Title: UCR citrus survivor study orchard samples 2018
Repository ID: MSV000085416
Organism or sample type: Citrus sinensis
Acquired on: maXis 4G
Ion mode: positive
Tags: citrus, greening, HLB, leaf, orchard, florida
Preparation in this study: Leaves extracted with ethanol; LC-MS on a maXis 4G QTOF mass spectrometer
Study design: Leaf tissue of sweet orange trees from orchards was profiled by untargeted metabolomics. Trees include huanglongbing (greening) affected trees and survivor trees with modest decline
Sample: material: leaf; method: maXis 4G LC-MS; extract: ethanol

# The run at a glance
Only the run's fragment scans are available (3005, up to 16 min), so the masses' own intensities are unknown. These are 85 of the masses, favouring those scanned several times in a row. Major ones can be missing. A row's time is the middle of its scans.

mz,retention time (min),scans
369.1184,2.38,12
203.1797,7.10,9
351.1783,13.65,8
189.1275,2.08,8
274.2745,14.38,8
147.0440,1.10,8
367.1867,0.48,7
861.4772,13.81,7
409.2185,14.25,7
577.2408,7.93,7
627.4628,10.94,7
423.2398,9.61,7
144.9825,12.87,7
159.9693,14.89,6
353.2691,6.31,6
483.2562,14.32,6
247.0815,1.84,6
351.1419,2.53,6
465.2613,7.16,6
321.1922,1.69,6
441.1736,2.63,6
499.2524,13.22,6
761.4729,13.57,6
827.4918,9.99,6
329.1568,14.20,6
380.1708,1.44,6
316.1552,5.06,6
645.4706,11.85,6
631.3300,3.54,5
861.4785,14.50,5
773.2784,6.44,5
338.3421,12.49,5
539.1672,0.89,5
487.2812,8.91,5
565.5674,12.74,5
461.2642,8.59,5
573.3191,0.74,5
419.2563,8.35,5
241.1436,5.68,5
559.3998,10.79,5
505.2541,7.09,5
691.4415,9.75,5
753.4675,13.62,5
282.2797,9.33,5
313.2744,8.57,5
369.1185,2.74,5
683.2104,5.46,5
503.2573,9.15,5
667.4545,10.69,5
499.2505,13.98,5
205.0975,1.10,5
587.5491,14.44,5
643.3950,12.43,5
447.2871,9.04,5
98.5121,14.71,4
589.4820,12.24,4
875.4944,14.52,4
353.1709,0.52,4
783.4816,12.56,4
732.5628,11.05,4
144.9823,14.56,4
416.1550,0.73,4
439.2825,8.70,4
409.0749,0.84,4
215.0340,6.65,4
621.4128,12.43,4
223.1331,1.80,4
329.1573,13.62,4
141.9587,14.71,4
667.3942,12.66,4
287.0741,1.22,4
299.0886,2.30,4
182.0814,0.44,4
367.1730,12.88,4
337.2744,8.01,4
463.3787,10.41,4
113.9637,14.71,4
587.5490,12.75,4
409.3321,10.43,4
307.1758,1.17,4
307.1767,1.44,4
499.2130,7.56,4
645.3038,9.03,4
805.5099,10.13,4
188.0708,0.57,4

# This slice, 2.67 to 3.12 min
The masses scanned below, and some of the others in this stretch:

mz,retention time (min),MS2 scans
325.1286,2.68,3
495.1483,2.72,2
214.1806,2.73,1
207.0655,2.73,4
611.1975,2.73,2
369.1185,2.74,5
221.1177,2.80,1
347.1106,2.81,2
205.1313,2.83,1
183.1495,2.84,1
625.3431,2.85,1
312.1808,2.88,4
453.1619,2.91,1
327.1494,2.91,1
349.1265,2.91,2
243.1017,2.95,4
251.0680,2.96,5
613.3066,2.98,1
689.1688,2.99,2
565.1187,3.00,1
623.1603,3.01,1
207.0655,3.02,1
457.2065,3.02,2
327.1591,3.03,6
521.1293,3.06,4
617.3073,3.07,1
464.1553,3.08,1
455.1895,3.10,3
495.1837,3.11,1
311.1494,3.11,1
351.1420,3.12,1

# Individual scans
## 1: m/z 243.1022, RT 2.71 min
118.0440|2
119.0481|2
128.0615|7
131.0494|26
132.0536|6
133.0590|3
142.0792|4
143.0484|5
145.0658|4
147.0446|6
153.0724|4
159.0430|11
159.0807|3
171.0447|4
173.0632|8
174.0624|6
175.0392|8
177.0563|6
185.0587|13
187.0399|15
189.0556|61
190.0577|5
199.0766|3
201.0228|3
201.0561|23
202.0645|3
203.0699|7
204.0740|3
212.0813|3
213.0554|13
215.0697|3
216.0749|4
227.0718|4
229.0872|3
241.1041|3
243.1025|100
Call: Ion formula probably C15H15O3+. This scan alone may not settle the call.
Peak assignments: 128.0615 = C10H8+•; 131.0494 = C9H7O+; 143.0484 = C10H7O+; 147.0446 = C9H7O2+ (C6H8O lost); 159.0807 = C11H11O+ (C4H4O2 lost); 171.0447 = C11H7O2+ (C4H8O lost); 175.0392 = C10H7O3+ (C5H8 lost); 187.0399 = C11H7O3+ (C4H8 lost); 189.0556 = C11H9O3+ (C4H6 lost); 203.0699 = C12H11O3+ (C3H4 lost); 213.0554 = C13H9O3+ (C2H6 lost); 215.0697 = C13H11O3+ (C2H4 lost); 243.1025 = C15H15O3+ (precursor)
Candidates, with the chance of each: Auraptenol, C=C(C)C(O)Cc1c(OC)ccc2ccc(=O)oc12 as [M+H-H2O]+ (0.17); Micromarin F, COc1ccc2ccc(=O)oc2c1CC=C(C)CO as [M+H-H2O]+ (0.08); Meranzin, COc1ccc2ccc(=O)oc2c1CC(O)C(C)(C)O as [M+H-2H2O]+ (0.03); something else (0.72)

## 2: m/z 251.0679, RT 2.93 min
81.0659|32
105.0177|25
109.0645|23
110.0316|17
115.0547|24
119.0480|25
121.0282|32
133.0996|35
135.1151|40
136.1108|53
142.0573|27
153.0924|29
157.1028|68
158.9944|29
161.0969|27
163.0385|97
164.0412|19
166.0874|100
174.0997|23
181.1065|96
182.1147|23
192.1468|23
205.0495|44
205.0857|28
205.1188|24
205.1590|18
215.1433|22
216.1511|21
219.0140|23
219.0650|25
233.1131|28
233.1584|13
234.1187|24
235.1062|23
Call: By mass alone: 115.0547 C9H7+, 109.0645 C7H9O+, 105.0177 C3H5O4+.

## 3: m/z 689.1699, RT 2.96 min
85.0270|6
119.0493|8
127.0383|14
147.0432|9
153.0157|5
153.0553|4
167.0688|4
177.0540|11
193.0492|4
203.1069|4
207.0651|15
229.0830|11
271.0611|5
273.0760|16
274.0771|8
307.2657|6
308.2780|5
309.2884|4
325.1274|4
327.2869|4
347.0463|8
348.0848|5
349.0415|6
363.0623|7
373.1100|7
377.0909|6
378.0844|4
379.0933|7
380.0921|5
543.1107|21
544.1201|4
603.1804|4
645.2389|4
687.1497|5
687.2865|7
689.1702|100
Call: Ion formula probably C30H34NaO17+.
Peak assignments: 85.0270 = C2H6NaO2+; 119.0493 = C8H7O+; 127.0383 = C6H7O3+; 147.0432 = C9H7O2+; 153.0157 = C5H6NaO4+; 153.0553 = C8H9O3+; 167.0688 = C7H12NaO3+; 177.0540 = C10H9O3+; 193.0492 = C10H9O4+; 203.1069 = C13H15O2+; 207.0651 = C11H11O4+; 229.0830 = C12H14NaO3+; 273.0760 = C15H13O5+; 325.1274 = C16H21O7+; 348.0848 = C17H16O8+•; 373.1100 = C14H22NaO10+; 543.1107 = C24H24NaO13+; 689.1702 = C30H34NaO17+ (precursor)

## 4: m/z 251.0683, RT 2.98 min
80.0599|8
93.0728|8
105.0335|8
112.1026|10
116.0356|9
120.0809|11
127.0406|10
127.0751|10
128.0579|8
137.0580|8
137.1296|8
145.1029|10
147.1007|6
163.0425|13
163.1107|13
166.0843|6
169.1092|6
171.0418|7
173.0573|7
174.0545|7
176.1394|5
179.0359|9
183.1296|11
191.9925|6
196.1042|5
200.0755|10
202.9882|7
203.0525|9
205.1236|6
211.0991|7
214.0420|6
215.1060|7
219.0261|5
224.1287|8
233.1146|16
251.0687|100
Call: By mass alone: 127.0751 C7H11O2+, 120.0809 C8H10N+. Often a marker: 120.0809 (phenylalanine immonium); isomers are possible.

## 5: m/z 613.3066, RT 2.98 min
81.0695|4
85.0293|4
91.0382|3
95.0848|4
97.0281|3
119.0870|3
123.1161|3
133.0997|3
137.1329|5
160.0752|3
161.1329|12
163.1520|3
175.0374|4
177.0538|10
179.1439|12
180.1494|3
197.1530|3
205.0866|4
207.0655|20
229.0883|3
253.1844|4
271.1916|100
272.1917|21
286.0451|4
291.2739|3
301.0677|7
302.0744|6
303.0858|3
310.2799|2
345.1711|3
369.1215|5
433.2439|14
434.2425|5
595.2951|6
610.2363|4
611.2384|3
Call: Ion C27H49O15+, likely [M+H]+ of C27H48O15; structure open.

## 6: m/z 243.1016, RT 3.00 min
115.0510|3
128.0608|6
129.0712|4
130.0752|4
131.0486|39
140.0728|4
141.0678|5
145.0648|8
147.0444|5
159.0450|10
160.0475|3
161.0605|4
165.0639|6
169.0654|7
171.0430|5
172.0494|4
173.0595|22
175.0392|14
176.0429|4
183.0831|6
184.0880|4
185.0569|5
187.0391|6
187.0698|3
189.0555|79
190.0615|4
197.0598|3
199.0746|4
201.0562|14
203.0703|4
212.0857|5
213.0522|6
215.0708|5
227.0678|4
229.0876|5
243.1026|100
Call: Ion C15H15O3+, likely [M+H]+ of C15H14O3; structure open. This scan alone may not settle the call.
Peak assignments: 131.0486 = C9H7O+; 145.0648 = C10H9O+ (C5H6O2 lost); 147.0444 = C9H7O2+ (C6H8O lost); 161.0605 = C10H9O2+ (C5H6O lost); 169.0654 = C12H9O+ (C3H6O2 lost); 173.0595 = C11H9O2+ (C4H6O lost); 175.0392 = C10H7O3+ (C5H8 lost); 187.0391 = C11H7O3+ (C4H8 lost); 189.0555 = C11H9O3+ (C4H6 lost); 197.0598 = C13H9O2+ (C2H6O lost); 199.0746 = C13H11O2+ (C2H4O lost); 203.0703 = C12H11O3+ (C3H4 lost); 215.0708 = C13H11O3+ (C2H4 lost); 243.1026 = C15H15O3+ (precursor)

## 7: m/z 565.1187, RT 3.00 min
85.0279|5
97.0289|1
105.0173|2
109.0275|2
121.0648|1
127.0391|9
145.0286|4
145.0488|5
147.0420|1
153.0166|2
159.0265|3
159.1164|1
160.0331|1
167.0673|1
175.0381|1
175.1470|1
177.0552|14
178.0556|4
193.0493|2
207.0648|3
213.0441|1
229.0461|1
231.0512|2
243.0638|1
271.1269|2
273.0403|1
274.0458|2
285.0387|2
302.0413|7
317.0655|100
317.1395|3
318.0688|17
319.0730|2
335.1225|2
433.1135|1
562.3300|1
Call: [M+H]+ of C25H24O15; a weak lead is COc1c(-c2ccc(O)c(O)c2)oc2cc(OC3OC(COC(=O)CC(=O)O)C(O)C(O)C3O)cc(O)c2c1=O or something close to it. Class: Flavonoids.
Peak assignments: 85.0279 = C4H5O2+; 127.0391 = C6H7O3+; 145.0488 = C6H9O4+; 177.0552 = C10H9O3+; 317.0655 = C16H13O7+

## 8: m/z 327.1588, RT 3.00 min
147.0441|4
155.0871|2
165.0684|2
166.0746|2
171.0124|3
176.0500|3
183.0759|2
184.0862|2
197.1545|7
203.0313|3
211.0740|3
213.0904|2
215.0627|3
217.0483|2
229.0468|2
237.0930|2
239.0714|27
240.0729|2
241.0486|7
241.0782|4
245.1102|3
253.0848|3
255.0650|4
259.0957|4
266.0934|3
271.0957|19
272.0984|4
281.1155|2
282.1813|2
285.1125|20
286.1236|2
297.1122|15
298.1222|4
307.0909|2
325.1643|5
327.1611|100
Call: Precursor loses C3H6 to 285.1125, C4H8 to 271.0957, C5H8 to 259.0957.

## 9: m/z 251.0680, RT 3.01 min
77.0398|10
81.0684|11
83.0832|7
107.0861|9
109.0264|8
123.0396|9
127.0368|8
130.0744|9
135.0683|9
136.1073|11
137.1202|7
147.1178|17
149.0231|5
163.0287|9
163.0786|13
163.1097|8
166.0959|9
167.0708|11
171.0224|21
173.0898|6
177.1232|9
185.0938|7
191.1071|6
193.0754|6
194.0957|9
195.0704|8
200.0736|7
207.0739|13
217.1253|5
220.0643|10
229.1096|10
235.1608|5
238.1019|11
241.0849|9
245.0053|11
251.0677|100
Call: Composition C14H12NaO3+; not identified further. Another ion of the same compound would help confirm this.

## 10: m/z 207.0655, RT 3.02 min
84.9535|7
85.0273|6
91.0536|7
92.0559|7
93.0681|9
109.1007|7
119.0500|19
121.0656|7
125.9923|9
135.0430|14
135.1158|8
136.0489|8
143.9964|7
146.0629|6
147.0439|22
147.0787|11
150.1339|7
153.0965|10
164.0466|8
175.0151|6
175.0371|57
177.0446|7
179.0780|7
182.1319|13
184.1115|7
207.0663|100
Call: Composition C11H11O4+; not identified further. May be an in-source fragment.

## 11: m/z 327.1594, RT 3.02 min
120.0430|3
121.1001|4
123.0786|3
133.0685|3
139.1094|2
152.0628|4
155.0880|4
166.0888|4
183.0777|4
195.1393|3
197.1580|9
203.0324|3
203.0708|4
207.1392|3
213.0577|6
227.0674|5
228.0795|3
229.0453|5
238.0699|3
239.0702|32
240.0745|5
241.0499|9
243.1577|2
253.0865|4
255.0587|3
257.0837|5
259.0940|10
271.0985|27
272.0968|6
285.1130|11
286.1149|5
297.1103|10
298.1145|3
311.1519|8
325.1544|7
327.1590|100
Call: Ion C20H23O4+, likely [M+H]+ of C20H22O4; structure open.

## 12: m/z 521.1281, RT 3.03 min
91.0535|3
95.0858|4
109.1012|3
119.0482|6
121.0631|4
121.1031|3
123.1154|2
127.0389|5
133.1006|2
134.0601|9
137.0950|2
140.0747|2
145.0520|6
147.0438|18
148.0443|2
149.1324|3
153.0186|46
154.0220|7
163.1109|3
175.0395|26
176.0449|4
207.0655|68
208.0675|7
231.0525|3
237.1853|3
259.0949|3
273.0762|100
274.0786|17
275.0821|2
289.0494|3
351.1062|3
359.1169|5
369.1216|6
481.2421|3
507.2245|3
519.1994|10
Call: [M+H]+ of C24H24O13; a weak lead is O=C(O)CC(=O)OCC1OC(Oc2cc(O)c3c(c2)OC(c2ccc(O)cc2)CC3=O)C(O)C(O)C1O or something close to it. Class: Flavonoids.
Peak assignments: 119.0482 = C8H7O+; 127.0389 = C6H7O3+; 147.0438 = C9H7O2+; 153.0186 = C7H5O4+; 175.0395 = C10H7O3+; 207.0655 = C11H11O4+; 273.0762 = C15H13O5+

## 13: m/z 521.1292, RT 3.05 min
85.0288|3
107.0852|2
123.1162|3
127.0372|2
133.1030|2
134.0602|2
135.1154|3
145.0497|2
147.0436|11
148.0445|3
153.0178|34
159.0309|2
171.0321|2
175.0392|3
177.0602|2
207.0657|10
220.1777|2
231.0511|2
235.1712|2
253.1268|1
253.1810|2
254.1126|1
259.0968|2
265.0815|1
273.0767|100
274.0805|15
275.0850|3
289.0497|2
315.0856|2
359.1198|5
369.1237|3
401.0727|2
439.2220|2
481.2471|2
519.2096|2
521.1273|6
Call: [M+H]+ of C24H24O13; a weak lead is O=C(O)CC(=O)OCC1OC(Oc2cc(O)c3c(c2)OC(c2ccc(O)cc2)CC3=O)C(O)C(O)C1O or something close to it.
Peak assignments: 147.0436 = C9H7O2+; 153.0178 = C7H5O4+; 207.0657 = C11H11O4+; 273.0767 = C15H13O5+; 521.1273 = C24H25O13+ (precursor)

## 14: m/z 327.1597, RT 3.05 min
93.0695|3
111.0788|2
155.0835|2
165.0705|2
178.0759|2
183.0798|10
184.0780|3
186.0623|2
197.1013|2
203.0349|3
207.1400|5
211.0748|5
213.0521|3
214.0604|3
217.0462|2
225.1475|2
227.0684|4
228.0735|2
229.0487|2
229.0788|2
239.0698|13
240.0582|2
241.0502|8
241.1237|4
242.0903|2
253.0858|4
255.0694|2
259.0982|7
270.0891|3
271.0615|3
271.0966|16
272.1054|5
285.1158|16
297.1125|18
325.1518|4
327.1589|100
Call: Ion C20H23O4+, likely [M+H]+ of C20H22O4; structure open.

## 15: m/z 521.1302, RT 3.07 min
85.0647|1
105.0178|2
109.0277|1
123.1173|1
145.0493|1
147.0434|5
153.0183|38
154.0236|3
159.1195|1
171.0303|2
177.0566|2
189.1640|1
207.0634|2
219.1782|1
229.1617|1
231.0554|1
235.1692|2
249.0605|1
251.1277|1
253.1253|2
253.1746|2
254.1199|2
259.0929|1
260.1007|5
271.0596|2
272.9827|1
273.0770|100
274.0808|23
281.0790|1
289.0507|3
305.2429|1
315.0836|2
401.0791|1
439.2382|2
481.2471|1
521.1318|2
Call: Composition C24H25O13+; not identified further.

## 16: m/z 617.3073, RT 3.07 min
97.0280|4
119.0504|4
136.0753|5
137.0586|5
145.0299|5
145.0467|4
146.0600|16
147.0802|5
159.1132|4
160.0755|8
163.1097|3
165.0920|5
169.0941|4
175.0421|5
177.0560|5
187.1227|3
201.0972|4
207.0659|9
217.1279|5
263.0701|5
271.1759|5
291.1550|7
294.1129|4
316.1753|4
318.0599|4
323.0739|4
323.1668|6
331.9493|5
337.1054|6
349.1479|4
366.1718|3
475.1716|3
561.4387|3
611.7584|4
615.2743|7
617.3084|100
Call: By mass alone: 159.1132 C7H15N2O2+, 136.0753 C8H10NO+, 97.0280 C5H5O2+. Often a marker: 136.0753 (tyrosine immonium); isomers are possible.

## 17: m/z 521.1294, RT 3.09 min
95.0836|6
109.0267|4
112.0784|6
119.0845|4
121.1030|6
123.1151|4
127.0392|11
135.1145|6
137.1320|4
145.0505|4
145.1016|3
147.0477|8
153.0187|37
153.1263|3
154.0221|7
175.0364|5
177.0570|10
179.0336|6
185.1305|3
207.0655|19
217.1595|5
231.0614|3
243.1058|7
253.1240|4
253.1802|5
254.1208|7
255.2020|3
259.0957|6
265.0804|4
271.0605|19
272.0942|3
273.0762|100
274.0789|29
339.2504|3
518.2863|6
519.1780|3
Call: [M+H]+ of C24H24O13; a weak lead is O=C(O)CC(=O)OCC1OC(Oc2cc(O)c3c(c2)OC(c2ccc(O)cc2)CC3=O)C(O)C(O)C1O or something close to it.
Peak assignments: 127.0392 = C6H7O3+; 153.0187 = C7H5O4+; 179.0336 = C9H7O4+; 207.0655 = C11H11O4+; 259.0957 = C15H15O4+; 271.0605 = C15H11O5+; 273.0762 = C15H13O5+

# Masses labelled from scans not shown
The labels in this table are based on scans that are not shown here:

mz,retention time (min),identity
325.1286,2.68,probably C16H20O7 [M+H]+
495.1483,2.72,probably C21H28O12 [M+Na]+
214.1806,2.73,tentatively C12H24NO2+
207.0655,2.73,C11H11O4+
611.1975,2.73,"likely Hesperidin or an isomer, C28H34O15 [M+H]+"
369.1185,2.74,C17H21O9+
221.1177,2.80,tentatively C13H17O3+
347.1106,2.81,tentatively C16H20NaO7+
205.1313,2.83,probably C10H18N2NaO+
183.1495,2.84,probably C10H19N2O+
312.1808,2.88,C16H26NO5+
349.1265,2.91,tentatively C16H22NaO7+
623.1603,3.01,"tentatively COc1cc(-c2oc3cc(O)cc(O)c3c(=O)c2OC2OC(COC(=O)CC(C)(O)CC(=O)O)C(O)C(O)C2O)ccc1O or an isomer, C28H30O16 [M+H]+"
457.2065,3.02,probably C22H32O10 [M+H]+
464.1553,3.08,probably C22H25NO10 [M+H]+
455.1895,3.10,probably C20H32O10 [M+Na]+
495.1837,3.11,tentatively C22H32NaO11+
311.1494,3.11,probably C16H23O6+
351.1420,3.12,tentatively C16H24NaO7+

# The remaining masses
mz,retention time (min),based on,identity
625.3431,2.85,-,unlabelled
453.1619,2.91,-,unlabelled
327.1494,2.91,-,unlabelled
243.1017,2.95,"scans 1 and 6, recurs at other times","probably C15H14O3 [M+H]+ (perhaps background, or a peak's tail)"
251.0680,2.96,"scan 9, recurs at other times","probably C14H12NaO3+ (perhaps background, or a peak's tail)"
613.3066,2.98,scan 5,probably C27H48O15 [M+H]+
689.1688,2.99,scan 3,tentatively C30H34NaO17+
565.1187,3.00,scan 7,"tentatively COc1c(-c2ccc(O)c(O)c2)oc2cc(OC3OC(COC(=O)CC(=O)O)C(O)C(O)C3O)cc(O)c2c1=O or an isomer, C25H24O15 [M+H]+"
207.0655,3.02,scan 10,probably C11H11O4+
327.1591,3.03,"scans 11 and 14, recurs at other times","probably C20H22O4 [M+H]+ (perhaps background, or a peak's tail)"
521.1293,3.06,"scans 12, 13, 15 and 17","tentatively O=C(O)CC(=O)OCC1OC(Oc2cc(O)c3c(c2)OC(c2ccc(O)cc2)CC3=O)C(O)C(O)C1O or an isomer, C24H24O13 [M+H]+"
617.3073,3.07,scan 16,unlabelled